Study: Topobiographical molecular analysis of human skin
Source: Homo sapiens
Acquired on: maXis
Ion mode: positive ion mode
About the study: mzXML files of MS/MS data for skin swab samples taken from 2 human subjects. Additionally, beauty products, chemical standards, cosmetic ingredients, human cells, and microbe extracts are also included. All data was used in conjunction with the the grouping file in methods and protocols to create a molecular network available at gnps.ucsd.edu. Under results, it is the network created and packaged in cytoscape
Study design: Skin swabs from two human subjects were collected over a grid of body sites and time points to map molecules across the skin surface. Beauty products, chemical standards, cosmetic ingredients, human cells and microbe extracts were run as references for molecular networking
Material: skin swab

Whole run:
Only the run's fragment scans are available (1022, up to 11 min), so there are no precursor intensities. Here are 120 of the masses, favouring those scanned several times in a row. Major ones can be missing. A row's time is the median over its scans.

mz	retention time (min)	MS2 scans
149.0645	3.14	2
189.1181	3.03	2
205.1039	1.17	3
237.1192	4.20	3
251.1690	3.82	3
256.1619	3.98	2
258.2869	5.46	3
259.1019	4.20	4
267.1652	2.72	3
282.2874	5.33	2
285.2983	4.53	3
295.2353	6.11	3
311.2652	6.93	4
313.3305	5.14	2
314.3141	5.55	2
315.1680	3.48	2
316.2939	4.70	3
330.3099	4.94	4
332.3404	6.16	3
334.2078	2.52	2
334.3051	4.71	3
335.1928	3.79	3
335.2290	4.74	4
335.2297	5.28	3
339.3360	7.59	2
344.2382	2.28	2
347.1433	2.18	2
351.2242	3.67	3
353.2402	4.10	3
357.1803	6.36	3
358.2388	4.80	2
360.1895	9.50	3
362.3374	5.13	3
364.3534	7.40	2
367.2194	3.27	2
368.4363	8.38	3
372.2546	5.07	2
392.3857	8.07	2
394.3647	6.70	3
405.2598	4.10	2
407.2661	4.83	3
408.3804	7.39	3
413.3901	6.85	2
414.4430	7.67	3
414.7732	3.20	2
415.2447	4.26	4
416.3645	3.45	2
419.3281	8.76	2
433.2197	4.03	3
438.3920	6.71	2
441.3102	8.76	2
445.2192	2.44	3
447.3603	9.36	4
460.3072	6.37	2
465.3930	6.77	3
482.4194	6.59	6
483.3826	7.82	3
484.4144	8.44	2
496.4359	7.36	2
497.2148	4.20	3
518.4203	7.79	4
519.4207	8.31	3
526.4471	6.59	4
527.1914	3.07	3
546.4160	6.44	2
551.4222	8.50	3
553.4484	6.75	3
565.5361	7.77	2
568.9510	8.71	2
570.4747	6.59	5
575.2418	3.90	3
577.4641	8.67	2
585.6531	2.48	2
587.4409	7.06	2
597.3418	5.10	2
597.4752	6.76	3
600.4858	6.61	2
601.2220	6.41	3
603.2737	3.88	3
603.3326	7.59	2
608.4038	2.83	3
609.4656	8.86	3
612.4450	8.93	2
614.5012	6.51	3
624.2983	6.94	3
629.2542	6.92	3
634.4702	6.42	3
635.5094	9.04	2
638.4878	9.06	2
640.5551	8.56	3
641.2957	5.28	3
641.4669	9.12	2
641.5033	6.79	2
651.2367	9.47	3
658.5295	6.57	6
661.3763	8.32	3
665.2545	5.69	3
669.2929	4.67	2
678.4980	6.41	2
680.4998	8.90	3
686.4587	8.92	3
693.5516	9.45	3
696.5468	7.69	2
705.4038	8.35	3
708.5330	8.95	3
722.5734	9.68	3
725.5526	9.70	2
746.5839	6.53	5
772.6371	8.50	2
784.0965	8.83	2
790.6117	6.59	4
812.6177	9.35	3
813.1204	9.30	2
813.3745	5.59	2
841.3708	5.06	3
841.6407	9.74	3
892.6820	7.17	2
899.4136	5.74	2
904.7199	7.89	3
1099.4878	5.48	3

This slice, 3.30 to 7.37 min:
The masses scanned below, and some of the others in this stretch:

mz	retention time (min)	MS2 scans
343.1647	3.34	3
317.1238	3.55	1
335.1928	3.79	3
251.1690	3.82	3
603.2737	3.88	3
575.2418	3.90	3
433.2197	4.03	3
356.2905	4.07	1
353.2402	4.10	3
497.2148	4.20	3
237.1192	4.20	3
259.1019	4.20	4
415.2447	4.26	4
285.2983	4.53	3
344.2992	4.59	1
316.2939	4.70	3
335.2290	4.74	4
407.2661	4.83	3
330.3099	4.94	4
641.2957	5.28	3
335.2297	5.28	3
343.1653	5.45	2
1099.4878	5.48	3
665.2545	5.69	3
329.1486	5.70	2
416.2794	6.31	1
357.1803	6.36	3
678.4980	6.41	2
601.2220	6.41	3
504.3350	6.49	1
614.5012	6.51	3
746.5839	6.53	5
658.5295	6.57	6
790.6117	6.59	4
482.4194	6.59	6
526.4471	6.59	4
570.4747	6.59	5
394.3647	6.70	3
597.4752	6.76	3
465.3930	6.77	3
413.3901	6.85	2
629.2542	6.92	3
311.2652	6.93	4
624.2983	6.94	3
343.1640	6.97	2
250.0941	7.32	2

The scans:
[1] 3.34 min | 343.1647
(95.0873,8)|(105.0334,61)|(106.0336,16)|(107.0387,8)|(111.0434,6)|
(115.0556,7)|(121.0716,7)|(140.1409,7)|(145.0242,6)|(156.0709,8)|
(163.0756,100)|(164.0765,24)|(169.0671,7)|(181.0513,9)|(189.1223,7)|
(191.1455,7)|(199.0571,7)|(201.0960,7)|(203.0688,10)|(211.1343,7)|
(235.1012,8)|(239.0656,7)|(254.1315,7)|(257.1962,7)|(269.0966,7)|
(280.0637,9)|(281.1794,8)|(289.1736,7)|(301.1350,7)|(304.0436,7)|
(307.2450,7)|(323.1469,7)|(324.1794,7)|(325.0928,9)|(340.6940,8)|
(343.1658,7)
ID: Best ion formula, uncertain: C19H23N2O4+.
Assigned peaks:
  343.1658 C19H23N2O4+ precursor
  203.0688 C12H11O3+
  189.1223 C8H17N2O3+
  163.0756 C10H11O2+
  145.0242 C4H5N2O4+
  140.1409 C9H18N+
  111.0434 C6H7O2+
  105.0334 C7H5O+

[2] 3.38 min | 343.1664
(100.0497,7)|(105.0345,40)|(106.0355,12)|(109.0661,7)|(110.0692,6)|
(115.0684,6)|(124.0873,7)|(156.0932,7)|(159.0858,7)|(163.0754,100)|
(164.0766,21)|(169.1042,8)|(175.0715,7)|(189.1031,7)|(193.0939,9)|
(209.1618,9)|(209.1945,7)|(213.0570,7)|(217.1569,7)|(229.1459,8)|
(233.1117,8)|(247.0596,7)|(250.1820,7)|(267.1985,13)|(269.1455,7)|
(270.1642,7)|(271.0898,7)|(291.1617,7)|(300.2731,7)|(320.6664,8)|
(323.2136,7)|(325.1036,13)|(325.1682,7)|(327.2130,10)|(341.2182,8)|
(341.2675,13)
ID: Best ion formula, uncertain: C19H23N2O4+.
Assigned peaks:
  217.1569 C15H21O+
  193.0939 C10H13N2O2+
  189.1031 C11H13N2O+
  175.0715 C6H11N2O4+
  163.0754 C10H11O2+
  105.0345 C7H5O+

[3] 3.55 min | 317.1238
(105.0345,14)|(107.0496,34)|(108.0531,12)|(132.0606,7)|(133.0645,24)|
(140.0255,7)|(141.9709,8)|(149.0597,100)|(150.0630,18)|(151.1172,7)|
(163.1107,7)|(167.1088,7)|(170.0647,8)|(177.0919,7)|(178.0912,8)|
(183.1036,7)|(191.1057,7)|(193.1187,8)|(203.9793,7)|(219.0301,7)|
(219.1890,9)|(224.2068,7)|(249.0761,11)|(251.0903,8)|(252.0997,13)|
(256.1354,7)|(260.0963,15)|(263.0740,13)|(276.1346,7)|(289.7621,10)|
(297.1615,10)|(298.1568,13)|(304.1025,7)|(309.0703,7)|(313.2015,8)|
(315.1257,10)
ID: Best ion formula, uncertain: C14H21O8+. This spectrum alone may not be enough to confirm it.
Assigned peaks:
  263.0740 C10H15O8+
  251.0903 C13H15O5+
  249.0761 C13H13O5+
  219.0301 C11H7O5+
  191.1057 C12H15O2+
  177.0919 C11H13O2+
  163.1107 C11H15O+
  149.0597 C9H9O2+
  133.0645 C9H9O+
  107.0496 C7H7O+
  105.0345 C7H5O+

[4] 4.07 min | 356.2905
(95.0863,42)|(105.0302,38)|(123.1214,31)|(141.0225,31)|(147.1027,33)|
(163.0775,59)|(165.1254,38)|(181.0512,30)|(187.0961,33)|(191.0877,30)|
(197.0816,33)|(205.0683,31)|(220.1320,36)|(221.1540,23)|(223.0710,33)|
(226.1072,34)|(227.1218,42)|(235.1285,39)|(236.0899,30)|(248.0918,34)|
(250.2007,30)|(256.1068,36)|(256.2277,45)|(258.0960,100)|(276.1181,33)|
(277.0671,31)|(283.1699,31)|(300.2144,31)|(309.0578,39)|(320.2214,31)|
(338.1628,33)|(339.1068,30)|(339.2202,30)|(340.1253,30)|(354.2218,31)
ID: Best ion formula, uncertain: C19H38N3O3+. Another ion of the same compound would help confirm this.

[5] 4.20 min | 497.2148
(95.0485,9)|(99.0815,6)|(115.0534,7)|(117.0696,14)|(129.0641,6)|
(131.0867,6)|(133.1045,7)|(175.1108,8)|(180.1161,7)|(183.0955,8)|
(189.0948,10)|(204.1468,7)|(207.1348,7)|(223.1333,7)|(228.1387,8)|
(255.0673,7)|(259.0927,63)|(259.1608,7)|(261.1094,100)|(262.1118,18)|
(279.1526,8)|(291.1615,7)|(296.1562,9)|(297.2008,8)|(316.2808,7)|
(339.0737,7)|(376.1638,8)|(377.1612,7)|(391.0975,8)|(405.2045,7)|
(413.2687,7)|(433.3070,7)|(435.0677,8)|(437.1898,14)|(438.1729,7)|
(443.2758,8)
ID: Best ion formula, uncertain: C26H34NaO8+.
Assigned peaks:
  437.1898 C24H30NaO6+
  377.1612 C20H25O7+
  279.1526 C14H24NaO4+
  223.1333 C13H19O3+
  175.1108 C12H15O+
  117.0696 C9H9+
  115.0534 C9H7+
  99.0815 C6H11O+
  95.0485 C6H7O+

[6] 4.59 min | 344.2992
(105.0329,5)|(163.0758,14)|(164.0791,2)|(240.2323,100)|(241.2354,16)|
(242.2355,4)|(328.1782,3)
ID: Best ion formula, uncertain: C19H39N2O3+. What was isolated is the M+1 isotope of that ion.

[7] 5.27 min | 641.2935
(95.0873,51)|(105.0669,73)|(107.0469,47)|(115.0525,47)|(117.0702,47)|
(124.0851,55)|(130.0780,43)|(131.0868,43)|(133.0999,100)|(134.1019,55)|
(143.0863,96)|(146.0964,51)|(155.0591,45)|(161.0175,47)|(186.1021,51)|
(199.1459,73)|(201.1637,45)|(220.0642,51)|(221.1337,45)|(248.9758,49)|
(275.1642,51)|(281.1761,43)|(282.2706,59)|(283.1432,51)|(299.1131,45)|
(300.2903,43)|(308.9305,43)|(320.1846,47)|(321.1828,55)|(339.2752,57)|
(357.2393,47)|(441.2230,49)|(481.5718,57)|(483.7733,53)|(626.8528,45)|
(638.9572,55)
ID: Best ion formula, uncertain: C30H50KO12+.
Assigned peaks:
  441.2230 C21H38KO7+
  299.1131 C14H19O7+
  281.1761 C16H25O4+
  275.1642 C17H23O3+
  248.9758 C9H6KO6+
  221.1337 C17H17+
  201.1637 C15H21+
  199.1459 C15H19+
  143.0863 C11H11+
  133.0999 C10H13+
  117.0702 C9H9+
  115.0525 C9H7+
  107.0469 C7H7O+

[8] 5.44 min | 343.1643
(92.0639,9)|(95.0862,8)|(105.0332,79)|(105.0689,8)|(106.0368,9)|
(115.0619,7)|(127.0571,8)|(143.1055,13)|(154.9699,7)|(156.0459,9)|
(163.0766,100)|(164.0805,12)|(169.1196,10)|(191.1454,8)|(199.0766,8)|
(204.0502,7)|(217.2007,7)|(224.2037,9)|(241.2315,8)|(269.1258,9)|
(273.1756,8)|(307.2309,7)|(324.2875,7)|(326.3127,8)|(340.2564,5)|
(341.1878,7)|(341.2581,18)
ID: Best ion formula, uncertain: C19H23N2O4+.

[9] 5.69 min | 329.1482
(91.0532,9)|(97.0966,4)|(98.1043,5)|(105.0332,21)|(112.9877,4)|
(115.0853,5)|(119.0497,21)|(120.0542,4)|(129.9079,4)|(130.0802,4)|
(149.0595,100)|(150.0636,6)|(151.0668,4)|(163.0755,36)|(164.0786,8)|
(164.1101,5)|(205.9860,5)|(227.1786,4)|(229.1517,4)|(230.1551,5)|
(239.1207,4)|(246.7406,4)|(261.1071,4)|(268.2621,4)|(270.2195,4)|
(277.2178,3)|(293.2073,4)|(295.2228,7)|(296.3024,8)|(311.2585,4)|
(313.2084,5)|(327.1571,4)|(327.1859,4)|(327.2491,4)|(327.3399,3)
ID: Best ion formula, uncertain: C18H21N2O4+. A better scan would help confirm this.
Assigned peaks:
  230.1551 C15H20NO+
  163.0755 C10H11O2+
  149.0595 C9H9O2+
  119.0497 C8H7O+
  115.0853 C5H11N2O+
  105.0332 C7H5O+
  91.0532 C7H7+

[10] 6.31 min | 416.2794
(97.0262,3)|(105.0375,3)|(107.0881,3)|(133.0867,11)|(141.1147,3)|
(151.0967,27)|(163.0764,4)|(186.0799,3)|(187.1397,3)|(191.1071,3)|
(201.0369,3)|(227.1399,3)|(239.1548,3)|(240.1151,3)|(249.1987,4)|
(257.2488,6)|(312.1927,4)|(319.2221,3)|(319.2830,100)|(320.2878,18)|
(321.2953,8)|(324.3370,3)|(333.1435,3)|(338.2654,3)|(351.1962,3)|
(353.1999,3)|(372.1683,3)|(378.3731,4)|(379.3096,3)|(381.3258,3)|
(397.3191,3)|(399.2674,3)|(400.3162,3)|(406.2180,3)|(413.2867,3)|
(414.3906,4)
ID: Best ion formula, uncertain: C23H39NNaO4+. Another ion of the same compound would help confirm this.

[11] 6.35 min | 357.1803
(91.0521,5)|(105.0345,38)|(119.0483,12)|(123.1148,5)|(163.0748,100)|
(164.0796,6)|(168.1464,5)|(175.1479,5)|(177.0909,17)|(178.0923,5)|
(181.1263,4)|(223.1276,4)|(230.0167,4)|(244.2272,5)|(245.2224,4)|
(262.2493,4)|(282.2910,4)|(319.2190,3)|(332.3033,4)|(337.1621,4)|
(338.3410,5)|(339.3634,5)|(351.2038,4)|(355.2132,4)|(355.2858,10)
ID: Best ion formula, uncertain: C20H25N2O4+.
Assigned peaks:
  177.0909 C11H13O2+
  175.1479 C13H19+
  163.0748 C10H11O2+
  123.1148 C9H15+
  119.0483 C8H7O+
  105.0345 C7H5O+
  91.0521 C7H7+

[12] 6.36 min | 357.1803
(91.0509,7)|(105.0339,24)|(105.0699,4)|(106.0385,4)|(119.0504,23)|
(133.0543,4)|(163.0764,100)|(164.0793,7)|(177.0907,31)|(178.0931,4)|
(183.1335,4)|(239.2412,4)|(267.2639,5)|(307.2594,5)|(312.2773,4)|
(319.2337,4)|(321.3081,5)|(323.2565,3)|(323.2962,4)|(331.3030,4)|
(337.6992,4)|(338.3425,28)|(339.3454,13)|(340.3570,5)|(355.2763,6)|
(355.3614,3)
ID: Best ion formula, uncertain: C20H25N2O4+.

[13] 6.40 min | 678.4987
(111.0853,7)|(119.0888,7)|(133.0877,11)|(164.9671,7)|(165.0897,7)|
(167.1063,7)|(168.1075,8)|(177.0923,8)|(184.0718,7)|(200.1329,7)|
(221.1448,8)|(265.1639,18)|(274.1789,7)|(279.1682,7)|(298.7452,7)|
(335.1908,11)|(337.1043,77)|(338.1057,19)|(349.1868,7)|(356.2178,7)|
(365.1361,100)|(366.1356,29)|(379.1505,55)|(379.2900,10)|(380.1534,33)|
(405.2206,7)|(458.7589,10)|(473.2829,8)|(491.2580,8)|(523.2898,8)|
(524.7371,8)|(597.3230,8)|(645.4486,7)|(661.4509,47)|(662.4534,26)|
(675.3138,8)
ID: Best ion formula, uncertain: C36H73NO8P+. A better scan would help confirm this.

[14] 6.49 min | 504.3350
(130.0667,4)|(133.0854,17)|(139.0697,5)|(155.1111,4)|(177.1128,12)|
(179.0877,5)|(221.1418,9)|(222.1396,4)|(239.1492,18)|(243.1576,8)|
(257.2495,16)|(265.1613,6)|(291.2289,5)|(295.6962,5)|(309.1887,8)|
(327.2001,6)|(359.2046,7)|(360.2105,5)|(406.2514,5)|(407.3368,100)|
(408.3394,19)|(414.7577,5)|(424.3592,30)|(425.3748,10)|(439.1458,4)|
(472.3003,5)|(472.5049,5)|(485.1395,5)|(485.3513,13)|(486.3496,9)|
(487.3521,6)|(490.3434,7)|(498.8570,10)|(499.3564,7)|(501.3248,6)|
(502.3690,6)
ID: Best ion formula, uncertain: C22H50NO11+. This spectrum alone may not be enough to confirm it. Much of the strong signal is not assigned to this ion.

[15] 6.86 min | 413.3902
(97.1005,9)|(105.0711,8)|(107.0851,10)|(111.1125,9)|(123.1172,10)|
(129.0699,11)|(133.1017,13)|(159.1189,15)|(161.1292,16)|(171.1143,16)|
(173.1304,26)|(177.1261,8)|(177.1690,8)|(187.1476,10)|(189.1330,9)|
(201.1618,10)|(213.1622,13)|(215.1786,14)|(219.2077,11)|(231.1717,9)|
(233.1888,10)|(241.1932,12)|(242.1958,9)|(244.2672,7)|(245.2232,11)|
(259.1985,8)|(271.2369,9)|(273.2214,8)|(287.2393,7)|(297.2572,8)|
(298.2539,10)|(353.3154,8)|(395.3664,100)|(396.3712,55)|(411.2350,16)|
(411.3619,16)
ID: Best ion formula, uncertain: C28H49N2+.

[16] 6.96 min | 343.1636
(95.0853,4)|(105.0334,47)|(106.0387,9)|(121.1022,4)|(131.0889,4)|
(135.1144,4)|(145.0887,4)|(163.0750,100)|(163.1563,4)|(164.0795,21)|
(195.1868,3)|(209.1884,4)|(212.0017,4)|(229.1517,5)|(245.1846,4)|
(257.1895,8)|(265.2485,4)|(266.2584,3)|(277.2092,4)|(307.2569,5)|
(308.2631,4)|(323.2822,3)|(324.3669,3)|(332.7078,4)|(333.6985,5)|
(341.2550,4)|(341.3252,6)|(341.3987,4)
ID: Best ion formula, uncertain: C19H23N2O4+. A better scan would help confirm this.
Assigned peaks:
  163.0750 C10H11O2+
  105.0334 C7H5O+

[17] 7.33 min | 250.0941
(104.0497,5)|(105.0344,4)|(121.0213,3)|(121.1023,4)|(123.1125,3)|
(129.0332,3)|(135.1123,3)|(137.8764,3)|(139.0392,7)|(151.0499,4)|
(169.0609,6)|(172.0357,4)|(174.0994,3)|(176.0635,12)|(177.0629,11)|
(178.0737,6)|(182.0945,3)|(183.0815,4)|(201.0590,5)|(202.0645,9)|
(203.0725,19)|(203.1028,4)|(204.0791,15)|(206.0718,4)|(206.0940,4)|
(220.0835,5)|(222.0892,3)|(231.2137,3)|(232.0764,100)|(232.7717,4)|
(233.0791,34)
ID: Likely metal adduct ion.

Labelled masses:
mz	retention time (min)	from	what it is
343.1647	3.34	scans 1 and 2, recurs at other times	tentatively C19H23N2O4+ (perhaps background, or a peak's tail)
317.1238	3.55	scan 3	tentatively C14H21O8+
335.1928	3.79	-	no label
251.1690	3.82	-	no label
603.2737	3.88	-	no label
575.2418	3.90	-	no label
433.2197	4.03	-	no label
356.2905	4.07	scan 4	tentatively C19H38N3O3+
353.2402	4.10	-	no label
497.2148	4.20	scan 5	tentatively C26H34NaO8+
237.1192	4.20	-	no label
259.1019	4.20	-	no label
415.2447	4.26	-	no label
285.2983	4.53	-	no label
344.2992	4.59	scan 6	perhaps an isotope peak of C19H39N2O3+
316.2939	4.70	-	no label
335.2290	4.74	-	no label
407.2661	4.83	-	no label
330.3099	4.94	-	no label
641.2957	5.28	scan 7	tentatively C30H50KO12+
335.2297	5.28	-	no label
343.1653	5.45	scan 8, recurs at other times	tentatively C19H23N2O4+ (perhaps background, or a peak's tail)
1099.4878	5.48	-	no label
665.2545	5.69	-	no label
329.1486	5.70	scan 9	tentatively C18H21N2O4+
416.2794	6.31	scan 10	tentatively C23H39NNaO4+
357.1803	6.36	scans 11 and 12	tentatively C20H25N2O4+
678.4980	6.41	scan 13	tentatively C36H73NO8P+, in a PEG-type series, so probably a contaminant
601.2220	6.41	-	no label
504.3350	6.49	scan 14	tentatively C22H50NO11+ (the spectrum may be mixed)
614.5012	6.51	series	likely an ethoxylated polymer, in a series 44.026 Da apart in neutral mass
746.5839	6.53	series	likely an ethoxylated polymer, in a series 44.026 Da apart in neutral mass
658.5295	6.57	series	likely an ethoxylated polymer, in a series 44.026 Da apart in neutral mass
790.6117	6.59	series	likely an ethoxylated polymer, in a series 44.026 Da apart in neutral mass
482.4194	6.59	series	likely an ethoxylated polymer, in a series 44.026 Da apart in neutral mass
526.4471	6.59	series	likely an ethoxylated polymer, in a series 44.026 Da apart in neutral mass
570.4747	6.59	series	likely an ethoxylated polymer, in a series 44.026 Da apart in neutral mass
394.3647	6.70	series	likely an ethoxylated polymer, in a series 44.026 Da apart in neutral mass
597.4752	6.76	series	likely an ethoxylated polymer, in a series 44.026 Da apart in neutral mass
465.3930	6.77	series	likely an ethoxylated polymer, in a series 44.026 Da apart in neutral mass
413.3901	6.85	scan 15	tentatively C28H49N2+
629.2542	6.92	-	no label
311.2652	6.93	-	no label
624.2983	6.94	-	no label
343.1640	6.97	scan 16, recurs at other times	tentatively C19H23N2O4+ (perhaps background, or a peak's tail)
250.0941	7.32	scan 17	probably a metal adduct ion